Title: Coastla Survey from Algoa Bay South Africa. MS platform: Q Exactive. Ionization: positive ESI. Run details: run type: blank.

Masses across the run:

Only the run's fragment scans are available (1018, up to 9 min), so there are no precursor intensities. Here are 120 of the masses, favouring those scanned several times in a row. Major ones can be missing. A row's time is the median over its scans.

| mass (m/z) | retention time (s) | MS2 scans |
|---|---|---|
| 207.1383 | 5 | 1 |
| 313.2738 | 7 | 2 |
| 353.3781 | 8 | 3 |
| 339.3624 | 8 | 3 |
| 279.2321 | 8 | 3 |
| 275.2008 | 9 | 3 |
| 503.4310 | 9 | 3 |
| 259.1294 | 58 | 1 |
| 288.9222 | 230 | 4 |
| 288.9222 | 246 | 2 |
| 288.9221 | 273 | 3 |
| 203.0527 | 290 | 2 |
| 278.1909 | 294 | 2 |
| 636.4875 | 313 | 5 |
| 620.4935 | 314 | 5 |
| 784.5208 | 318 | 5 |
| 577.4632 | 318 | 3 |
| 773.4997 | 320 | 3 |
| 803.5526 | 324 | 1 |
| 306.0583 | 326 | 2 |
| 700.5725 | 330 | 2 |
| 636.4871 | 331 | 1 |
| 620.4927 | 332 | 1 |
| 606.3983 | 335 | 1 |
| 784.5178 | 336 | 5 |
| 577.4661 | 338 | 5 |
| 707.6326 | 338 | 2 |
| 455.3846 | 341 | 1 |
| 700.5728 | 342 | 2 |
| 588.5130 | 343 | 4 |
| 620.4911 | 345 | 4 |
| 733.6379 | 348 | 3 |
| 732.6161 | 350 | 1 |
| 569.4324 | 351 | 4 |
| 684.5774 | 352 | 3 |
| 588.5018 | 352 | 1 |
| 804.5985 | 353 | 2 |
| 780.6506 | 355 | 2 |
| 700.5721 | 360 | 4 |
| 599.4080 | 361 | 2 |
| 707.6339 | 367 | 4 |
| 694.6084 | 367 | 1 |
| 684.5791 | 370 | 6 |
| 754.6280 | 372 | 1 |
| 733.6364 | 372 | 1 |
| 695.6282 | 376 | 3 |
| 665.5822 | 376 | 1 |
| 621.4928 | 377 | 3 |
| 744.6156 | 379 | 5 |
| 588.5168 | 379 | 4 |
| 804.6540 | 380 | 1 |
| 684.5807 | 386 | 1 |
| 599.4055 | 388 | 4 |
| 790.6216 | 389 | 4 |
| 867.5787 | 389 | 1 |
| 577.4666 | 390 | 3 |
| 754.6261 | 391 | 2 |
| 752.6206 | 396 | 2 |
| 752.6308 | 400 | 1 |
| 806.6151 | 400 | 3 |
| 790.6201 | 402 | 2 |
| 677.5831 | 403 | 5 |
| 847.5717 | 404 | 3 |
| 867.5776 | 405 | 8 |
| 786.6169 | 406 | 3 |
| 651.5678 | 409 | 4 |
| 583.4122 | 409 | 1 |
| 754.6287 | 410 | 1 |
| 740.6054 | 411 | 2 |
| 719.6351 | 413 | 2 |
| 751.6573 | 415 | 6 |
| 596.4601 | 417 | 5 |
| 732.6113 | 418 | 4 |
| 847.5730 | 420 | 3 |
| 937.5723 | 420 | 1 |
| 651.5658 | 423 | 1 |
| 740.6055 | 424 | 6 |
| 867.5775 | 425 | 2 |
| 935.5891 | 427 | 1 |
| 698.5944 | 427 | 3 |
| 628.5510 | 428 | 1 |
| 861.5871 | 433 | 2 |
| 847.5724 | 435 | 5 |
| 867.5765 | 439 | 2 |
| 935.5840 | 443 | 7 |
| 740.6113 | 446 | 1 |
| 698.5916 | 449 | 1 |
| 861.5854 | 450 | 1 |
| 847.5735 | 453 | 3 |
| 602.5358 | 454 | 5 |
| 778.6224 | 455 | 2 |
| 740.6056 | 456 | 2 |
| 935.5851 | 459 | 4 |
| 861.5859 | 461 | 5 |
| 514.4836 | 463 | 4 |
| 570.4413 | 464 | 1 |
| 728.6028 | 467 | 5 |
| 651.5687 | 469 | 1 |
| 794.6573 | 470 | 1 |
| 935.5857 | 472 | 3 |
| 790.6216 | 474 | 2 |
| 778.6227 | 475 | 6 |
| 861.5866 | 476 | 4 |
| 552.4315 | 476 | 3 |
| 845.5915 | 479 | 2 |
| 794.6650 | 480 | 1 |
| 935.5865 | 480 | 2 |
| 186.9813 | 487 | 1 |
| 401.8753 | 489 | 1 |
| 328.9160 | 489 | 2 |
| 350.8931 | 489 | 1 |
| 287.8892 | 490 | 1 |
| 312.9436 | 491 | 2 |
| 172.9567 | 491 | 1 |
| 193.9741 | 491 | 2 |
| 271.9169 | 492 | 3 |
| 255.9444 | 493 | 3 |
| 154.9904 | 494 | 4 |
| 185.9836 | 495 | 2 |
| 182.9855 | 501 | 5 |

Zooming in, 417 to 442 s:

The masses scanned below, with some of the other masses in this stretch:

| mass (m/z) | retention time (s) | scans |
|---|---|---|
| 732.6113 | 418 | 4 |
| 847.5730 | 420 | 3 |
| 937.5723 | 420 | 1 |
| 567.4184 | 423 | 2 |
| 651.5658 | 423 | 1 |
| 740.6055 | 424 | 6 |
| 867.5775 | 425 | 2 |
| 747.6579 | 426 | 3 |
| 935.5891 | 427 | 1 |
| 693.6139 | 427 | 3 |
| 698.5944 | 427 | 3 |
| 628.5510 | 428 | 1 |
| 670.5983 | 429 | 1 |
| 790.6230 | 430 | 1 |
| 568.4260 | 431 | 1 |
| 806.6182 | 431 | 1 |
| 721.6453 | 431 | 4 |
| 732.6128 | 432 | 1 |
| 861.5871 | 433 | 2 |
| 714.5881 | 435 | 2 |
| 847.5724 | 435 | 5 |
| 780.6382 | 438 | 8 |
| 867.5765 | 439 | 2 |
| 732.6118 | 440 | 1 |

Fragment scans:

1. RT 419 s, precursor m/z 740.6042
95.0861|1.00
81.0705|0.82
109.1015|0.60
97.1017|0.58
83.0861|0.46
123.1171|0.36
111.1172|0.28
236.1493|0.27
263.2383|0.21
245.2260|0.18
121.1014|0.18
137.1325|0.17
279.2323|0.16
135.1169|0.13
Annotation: Formula candidates: C43H82NO8+ 0.60. The first would be C43H81NO8 as [M+H]+. Under C43H82NO8+: fragments: 109.1015 C8H13+, 97.1017 C7H13+, 95.0861 C7H11+, 81.0705 C6H9+. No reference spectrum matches.

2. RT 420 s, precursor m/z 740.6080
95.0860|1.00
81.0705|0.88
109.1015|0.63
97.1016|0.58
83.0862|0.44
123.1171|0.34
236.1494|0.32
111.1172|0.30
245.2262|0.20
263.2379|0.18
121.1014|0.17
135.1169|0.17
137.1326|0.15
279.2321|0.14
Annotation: Small ions: 109.1015 C8H13+, 97.1016 C7H13+, 95.0860 C7H11+, 83.0862 C6H11+, 81.0705 C6H9+. Formula: undetermined. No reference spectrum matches.

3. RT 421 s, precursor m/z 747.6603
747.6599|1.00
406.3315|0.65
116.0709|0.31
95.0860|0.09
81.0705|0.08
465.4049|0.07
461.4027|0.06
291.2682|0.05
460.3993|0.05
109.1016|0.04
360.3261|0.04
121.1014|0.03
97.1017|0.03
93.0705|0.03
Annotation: Formula candidates: C46H87N2O5+ 0.65. Under C46H87N2O5+: fragments: 406.3315 C25H44NO3+, 116.0709 C5H10NO2+. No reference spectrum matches.

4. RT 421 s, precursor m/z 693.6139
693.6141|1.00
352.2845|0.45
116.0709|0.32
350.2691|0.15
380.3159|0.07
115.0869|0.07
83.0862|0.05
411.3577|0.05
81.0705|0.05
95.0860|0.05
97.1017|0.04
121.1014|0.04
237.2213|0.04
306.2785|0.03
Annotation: Formula candidates: C42H81N2O5+ 0.76. Under C42H81N2O5+: peaks explained: 380.3159 C23H42NO3+, 352.2845 C21H38NO3+, 350.2691 C21H36NO3+, 116.0709 C5H10NO2+, 115.0869 C5H11N2O+, 83.0862 C6H11+. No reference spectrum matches.

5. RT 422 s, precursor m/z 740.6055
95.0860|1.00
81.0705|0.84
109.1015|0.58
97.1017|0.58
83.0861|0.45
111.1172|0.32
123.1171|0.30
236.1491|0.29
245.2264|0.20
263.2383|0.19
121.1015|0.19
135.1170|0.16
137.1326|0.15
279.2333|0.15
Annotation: Small ions: 109.1015 C8H13+, 97.1017 C7H13+, 95.0860 C7H11+, 83.0861 C6H11+, 81.0705 C6H9+. Formula candidates: C43H82NO8+ 0.23. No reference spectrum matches.

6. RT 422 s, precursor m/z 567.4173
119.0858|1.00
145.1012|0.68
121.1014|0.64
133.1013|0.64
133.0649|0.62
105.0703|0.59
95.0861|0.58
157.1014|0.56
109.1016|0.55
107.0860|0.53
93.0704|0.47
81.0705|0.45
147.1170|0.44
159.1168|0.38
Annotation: Fragment formulas: 145.1012 C11H13+, 133.1013 C10H13+, 119.0858 C9H11+. The ion is C40H55O2+. Estimated probability 1.00. Likely class: Prenol lipids.

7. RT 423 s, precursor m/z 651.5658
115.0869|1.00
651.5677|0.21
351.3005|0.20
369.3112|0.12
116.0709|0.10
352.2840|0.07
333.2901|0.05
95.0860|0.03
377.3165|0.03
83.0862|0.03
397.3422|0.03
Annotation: Fragment formulas: 369.3112 C21H41N2O3+, 352.2840 C21H38NO3+, 351.3005 C21H39N2O2+, 333.2901 C21H37N2O+, 116.0709 C5H10NO2+, 115.0869 C5H11N2O+. Likely formula C39H74N2O5 ([M+H]+, ion C39H75N2O5+). Estimated probability 0.99. Likely class: Carboxylic acids and derivatives.
Ranked candidates for C39H74N2O5 [M+H]+:
CCCCCCCCC=CCCCCCCCC(=O)OC(CCCCCCCCCCCCC)CC(=O)NC(CCCN)C(=O)O (in silico): 9%
CCCCCCCCC=CCCCCCCCC(=O)OC(CCCCCCCC)CCCCCCC(=O)NC(CCCN)C(=O)O: 7%
something else: 84%

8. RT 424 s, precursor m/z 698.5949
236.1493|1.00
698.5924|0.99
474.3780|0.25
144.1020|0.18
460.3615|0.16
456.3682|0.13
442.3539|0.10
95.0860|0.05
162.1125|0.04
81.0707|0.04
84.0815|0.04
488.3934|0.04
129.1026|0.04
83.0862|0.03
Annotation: Peaks explained: 236.1493 C10H22NO5+, 144.1020 C7H14NO2+. Level 3: DGTS 31:0 | C41H79NO7 | [M+H]+. Only the total of carbons and double bonds is known.

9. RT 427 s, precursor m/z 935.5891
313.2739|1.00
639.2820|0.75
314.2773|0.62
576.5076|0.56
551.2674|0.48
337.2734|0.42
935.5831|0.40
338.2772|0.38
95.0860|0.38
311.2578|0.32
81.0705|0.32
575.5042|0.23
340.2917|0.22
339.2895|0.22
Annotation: Small ions: 95.0860 C7H11+, 81.0705 C6H9+. Formula: undetermined. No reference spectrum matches.

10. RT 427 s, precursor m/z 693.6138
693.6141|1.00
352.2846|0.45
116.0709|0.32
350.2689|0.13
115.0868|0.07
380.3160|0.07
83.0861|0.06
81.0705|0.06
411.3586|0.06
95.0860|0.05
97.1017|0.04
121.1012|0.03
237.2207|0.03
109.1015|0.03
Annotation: Formula candidates: C42H81N2O5+ 0.72. Under C42H81N2O5+: fragments: 352.2846 C21H38NO3+, 350.2689 C21H36NO3+, 116.0709 C5H10NO2+, 115.0868 C5H11N2O+. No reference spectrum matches.

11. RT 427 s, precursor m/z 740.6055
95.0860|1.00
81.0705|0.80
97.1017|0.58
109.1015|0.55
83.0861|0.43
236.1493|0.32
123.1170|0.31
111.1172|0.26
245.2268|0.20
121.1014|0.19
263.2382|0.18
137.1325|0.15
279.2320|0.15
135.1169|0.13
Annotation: Small ions: 109.1015 C8H13+, 97.1017 C7H13+, 95.0860 C7H11+, 83.0861 C6H11+, 81.0705 C6H9+. Formula candidates: C43H82NO8+ 0.23. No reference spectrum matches.

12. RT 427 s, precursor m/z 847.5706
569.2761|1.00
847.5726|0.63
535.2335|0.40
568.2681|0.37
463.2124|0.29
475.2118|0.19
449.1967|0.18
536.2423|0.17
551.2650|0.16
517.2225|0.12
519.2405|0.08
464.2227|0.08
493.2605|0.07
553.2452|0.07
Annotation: Assigned ions: 569.2761 C33H37N4O5+, 535.2335 C32H31N4O4+. [M+H]+ of C53H74N4O5; a weak lead is COC(=O)C1C(=O)c2c3[nH]c(c2C)C=c2[nH]c(c(C)c2C)=Cc2[nH]c(c(C)c2C)C=C2NC(=C31)C(CCC(=O)OCC=C(C)CCCC(C)CCCC(C)CCCC(C)C)C2C or something close to it. Estimated probability 0.51. Likely class: Tetrapyrroles and derivatives.

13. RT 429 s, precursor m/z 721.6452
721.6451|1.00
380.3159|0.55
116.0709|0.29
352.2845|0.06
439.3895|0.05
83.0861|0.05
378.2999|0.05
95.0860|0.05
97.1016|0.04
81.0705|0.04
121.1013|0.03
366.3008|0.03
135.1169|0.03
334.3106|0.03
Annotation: Formula candidates: C44H85N2O5+ 0.70. Under C44H85N2O5+: fragments: 380.3159 C23H42NO3+, 352.2845 C21H38NO3+, 116.0709 C5H10NO2+. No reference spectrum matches.

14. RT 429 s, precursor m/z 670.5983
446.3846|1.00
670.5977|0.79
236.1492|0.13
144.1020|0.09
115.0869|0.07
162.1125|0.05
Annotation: Fragment formulas: 446.3846 C25H52NO5+, 236.1492 C10H22NO5+, 162.1125 C7H16NO3+, 144.1020 C7H14NO2+. Best ion formula, uncertain: C40H80NO6+. Estimated probability 0.89.

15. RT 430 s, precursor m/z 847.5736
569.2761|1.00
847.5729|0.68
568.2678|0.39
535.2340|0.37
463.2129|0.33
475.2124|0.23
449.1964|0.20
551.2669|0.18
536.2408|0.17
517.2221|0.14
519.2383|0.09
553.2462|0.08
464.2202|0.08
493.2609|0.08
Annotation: Peaks explained: 569.2761 C33H37N4O5+, 551.2669 C33H35N4O4+, 535.2340 C32H31N4O4+, 475.2124 C30H27N4O2+, 463.2129 C29H27N4O2+, 449.1964 C28H25N4O2+. [M+H]+ of C53H74N4O5; a weak lead is COC(=O)C1C(=O)c2c3[nH]c(c2C)C=c2[nH]c(c(C)c2C)=Cc2[nH]c(c(C)c2C)C=C2NC(=C31)C(CCC(=O)OCC=C(C)CCCC(C)CCCC(C)CCCC(C)C)C2C or something close to it. Estimated probability 0.51. Likely class: Tetrapyrroles and derivatives.

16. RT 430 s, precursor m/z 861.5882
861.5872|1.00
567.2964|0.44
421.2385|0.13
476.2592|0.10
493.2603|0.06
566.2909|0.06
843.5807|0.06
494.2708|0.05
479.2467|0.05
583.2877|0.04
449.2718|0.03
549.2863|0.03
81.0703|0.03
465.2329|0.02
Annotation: Mass differences fit H2O to 843.5807. Small ions: 81.0703 C6H9+. Formula: undetermined. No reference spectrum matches.

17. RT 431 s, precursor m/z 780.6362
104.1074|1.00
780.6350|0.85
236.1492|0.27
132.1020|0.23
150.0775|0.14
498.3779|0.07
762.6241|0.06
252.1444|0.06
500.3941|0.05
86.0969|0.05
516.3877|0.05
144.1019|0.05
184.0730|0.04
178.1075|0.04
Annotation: Best ion formula, uncertain: C46H86NO8+. This scan alone may not settle the call. Estimated probability 0.89.

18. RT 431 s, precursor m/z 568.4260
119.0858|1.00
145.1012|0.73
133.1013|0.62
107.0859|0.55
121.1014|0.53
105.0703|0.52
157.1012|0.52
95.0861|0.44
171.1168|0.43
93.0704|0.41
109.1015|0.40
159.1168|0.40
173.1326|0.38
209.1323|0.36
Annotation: Small ions: 145.1012 C11H13+, 133.1013 C10H13+, 119.0858 C9H11+, 107.0859 C8H11+, 105.0703 C8H9+. Formula candidates: C38H54N3O+ 0.43. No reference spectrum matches.

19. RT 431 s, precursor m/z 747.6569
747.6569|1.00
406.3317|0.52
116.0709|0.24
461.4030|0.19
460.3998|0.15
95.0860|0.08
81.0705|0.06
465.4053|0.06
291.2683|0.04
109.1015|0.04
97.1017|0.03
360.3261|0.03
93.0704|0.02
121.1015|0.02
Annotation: Small ions: 116.0709 C5H10NO2+, 109.1015 C8H13+, 97.1017 C7H13+, 95.0860 C7H11+, 81.0705 C6H9+. Formula: undetermined. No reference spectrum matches.

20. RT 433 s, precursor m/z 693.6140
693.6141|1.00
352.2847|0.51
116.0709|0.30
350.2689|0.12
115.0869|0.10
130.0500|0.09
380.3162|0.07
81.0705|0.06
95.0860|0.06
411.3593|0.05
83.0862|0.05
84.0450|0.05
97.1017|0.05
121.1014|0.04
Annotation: Formula candidates: C42H81N2O5+ 0.67. Under C42H81N2O5+: peaks explained: 352.2847 C21H38NO3+, 350.2689 C21H36NO3+, 116.0709 C5H10NO2+. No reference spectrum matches.

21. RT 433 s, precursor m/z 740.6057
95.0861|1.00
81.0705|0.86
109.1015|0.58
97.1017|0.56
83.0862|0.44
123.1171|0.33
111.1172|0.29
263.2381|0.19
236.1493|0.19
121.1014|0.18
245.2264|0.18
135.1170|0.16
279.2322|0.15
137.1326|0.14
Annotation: Small ions: 109.1015 C8H13+, 97.1017 C7H13+, 95.0861 C7H11+, 83.0862 C6H11+, 81.0705 C6H9+. Formula: undetermined. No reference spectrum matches.

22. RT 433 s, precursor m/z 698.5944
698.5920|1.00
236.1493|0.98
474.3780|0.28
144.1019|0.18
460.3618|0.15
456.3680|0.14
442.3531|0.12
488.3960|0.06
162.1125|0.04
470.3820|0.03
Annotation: Peaks explained: 456.3680 C26H50NO5+, 236.1493 C10H22NO5+, 144.1019 C7H14NO2+. DGTS or DGTA betaine lipid; DGTS 31:0; C41H79NO7; [M+H]+. Sum composition; the individual chains are not resolved.

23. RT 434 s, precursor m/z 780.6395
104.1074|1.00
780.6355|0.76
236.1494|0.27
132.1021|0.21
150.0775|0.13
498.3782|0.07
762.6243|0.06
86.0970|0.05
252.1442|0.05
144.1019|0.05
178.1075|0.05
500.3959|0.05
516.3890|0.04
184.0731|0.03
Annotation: Small ions: 150.0775 C6H8N5+, 132.1021 C6H14NO2+, 104.1074 C5H14NO+, 86.0970 C5H12N+. Possible markers: 104.1074 (choline). Formula: undetermined. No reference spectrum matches.

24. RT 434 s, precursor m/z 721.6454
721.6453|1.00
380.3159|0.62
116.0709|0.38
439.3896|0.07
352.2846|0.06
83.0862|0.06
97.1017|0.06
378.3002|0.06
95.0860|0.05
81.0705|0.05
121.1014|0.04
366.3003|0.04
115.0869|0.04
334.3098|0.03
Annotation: Formula candidates: C44H85N2O5+ 0.62. Under C44H85N2O5+: assigned product ions: 380.3159 C23H42NO3+, 116.0709 C5H10NO2+. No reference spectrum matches.

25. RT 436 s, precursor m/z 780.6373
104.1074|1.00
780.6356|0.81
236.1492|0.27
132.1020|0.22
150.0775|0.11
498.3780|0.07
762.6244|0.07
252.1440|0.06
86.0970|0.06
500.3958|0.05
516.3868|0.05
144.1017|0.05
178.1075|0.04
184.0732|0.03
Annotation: The ion is C46H86NO8+. This scan alone may not settle the call. Estimated probability 0.93.

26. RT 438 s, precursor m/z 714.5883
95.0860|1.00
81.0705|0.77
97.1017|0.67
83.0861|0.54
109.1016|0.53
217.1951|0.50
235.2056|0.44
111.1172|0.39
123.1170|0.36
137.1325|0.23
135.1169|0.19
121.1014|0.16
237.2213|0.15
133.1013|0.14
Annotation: Assigned ions: 217.1951 C16H25+, 109.1016 C8H13+, 97.1017 C7H13+, 95.0860 C7H11+, 83.0861 C6H11+, 81.0705 C6H9+. [M+NH4]+ of C41H76O8; a weak lead is 2,3-diacetyloxypropyl 12-hexadecanoyloxyoctadecanoate, CCCCCCCCCCCCCCCC(=O)OC(CCCCCC)CCCCCCCCCCC(=O)OCC(COC(C)=O)OC(C)=O or something close to it. Estimated probability 0.51.

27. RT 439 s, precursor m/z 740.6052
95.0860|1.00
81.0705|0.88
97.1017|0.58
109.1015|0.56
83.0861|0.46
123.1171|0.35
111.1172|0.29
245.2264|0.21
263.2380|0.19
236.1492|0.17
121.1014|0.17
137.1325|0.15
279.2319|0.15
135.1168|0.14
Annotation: Small ions: 109.1015 C8H13+, 97.1017 C7H13+, 95.0860 C7H11+, 83.0861 C6H11+, 81.0705 C6H9+. Formula candidates: C43H82NO8+ 0.23. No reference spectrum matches.

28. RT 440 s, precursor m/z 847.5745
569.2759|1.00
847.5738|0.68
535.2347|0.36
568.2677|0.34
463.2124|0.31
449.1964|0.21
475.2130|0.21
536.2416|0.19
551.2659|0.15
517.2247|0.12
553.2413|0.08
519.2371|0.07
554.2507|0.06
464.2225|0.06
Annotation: Fragment formulas: 569.2759 C33H37N4O5+, 535.2347 C32H31N4O4+. [M+H]+ of C53H74N4O5; a weak lead is COC(=O)C1C(=O)c2c3[nH]c(c2C)C=c2[nH]c(c(C)c2C)=Cc2[nH]c(c(C)c2C)C=C2NC(=C31)C(CCC(=O)OCC=C(C)CCCC(C)CCCC(C)CCCC(C)C)C2C or something close to it. Estimated probability 0.51. Likely class: Tetrapyrroles and derivatives.

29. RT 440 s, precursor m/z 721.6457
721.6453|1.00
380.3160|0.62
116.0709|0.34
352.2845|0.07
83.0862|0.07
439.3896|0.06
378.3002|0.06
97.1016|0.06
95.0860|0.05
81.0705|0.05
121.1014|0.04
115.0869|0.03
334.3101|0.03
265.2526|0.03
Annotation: Small ions: 116.0709 C5H10NO2+, 97.1016 C7H13+, 95.0860 C7H11+, 83.0862 C6H11+, 81.0705 C6H9+. Formula candidates: C44H85N2O5+ 0.41. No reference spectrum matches.

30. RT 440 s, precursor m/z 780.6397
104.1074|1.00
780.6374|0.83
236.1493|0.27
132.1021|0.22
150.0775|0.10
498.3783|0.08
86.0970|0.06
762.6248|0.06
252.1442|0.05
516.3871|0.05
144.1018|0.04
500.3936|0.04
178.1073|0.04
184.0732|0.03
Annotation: Small ions: 150.0775 C6H8N5+, 132.1021 C6H14NO2+, 104.1074 C5H14NO+, 86.0970 C5H12N+. Possible markers: 104.1074 (choline). Formula: undetermined. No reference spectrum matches.

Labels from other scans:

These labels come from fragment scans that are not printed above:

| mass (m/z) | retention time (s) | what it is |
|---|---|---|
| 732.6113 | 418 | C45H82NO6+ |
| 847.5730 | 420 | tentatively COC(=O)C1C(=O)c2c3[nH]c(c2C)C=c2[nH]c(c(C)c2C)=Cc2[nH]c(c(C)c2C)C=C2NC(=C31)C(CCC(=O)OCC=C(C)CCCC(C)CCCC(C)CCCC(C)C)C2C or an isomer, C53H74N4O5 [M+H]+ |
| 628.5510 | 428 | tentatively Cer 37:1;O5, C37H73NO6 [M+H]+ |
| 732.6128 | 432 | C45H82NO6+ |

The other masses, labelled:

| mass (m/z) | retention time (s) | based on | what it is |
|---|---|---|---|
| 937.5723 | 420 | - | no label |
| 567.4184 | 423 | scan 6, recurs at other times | C40H55O2+ (perhaps background, or a peak's tail) |
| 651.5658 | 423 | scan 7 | probably C39H74N2O5 [M+H]+ |
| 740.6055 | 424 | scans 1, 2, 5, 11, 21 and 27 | no label |
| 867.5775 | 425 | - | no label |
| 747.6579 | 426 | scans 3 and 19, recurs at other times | no label (perhaps background, or a peak's tail) |
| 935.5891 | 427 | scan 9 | no label |
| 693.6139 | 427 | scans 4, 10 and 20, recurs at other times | no label (perhaps background, or a peak's tail) |
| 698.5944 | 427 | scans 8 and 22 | DGTS 31:0, C41H79NO7 [M+H]+ |
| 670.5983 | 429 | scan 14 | tentatively C40H80NO6+ |
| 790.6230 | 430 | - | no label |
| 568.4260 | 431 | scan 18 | no label |
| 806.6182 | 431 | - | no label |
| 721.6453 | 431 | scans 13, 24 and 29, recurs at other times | no label (perhaps background, or a peak's tail) |
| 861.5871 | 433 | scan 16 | no label |
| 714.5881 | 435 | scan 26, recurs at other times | tentatively 2,3-diacetyloxypropyl 12-hexadecanoyloxyoctadecanoate or an isomer, C41H76O8 [M+NH4]+ (perhaps background, or a peak's tail) |
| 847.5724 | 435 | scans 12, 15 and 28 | tentatively COC(=O)C1C(=O)c2c3[nH]c(c2C)C=c2[nH]c(c(C)c2C)=Cc2[nH]c(c(C)c2C)C=C2NC(=C31)C(CCC(=O)OCC=C(C)CCCC(C)CCCC(C)CCCC(C)C)C2C or an isomer, C53H74N4O5 [M+H]+ |
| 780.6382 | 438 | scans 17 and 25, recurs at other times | tentatively C46H86NO8+ (perhaps background, or a peak's tail) |
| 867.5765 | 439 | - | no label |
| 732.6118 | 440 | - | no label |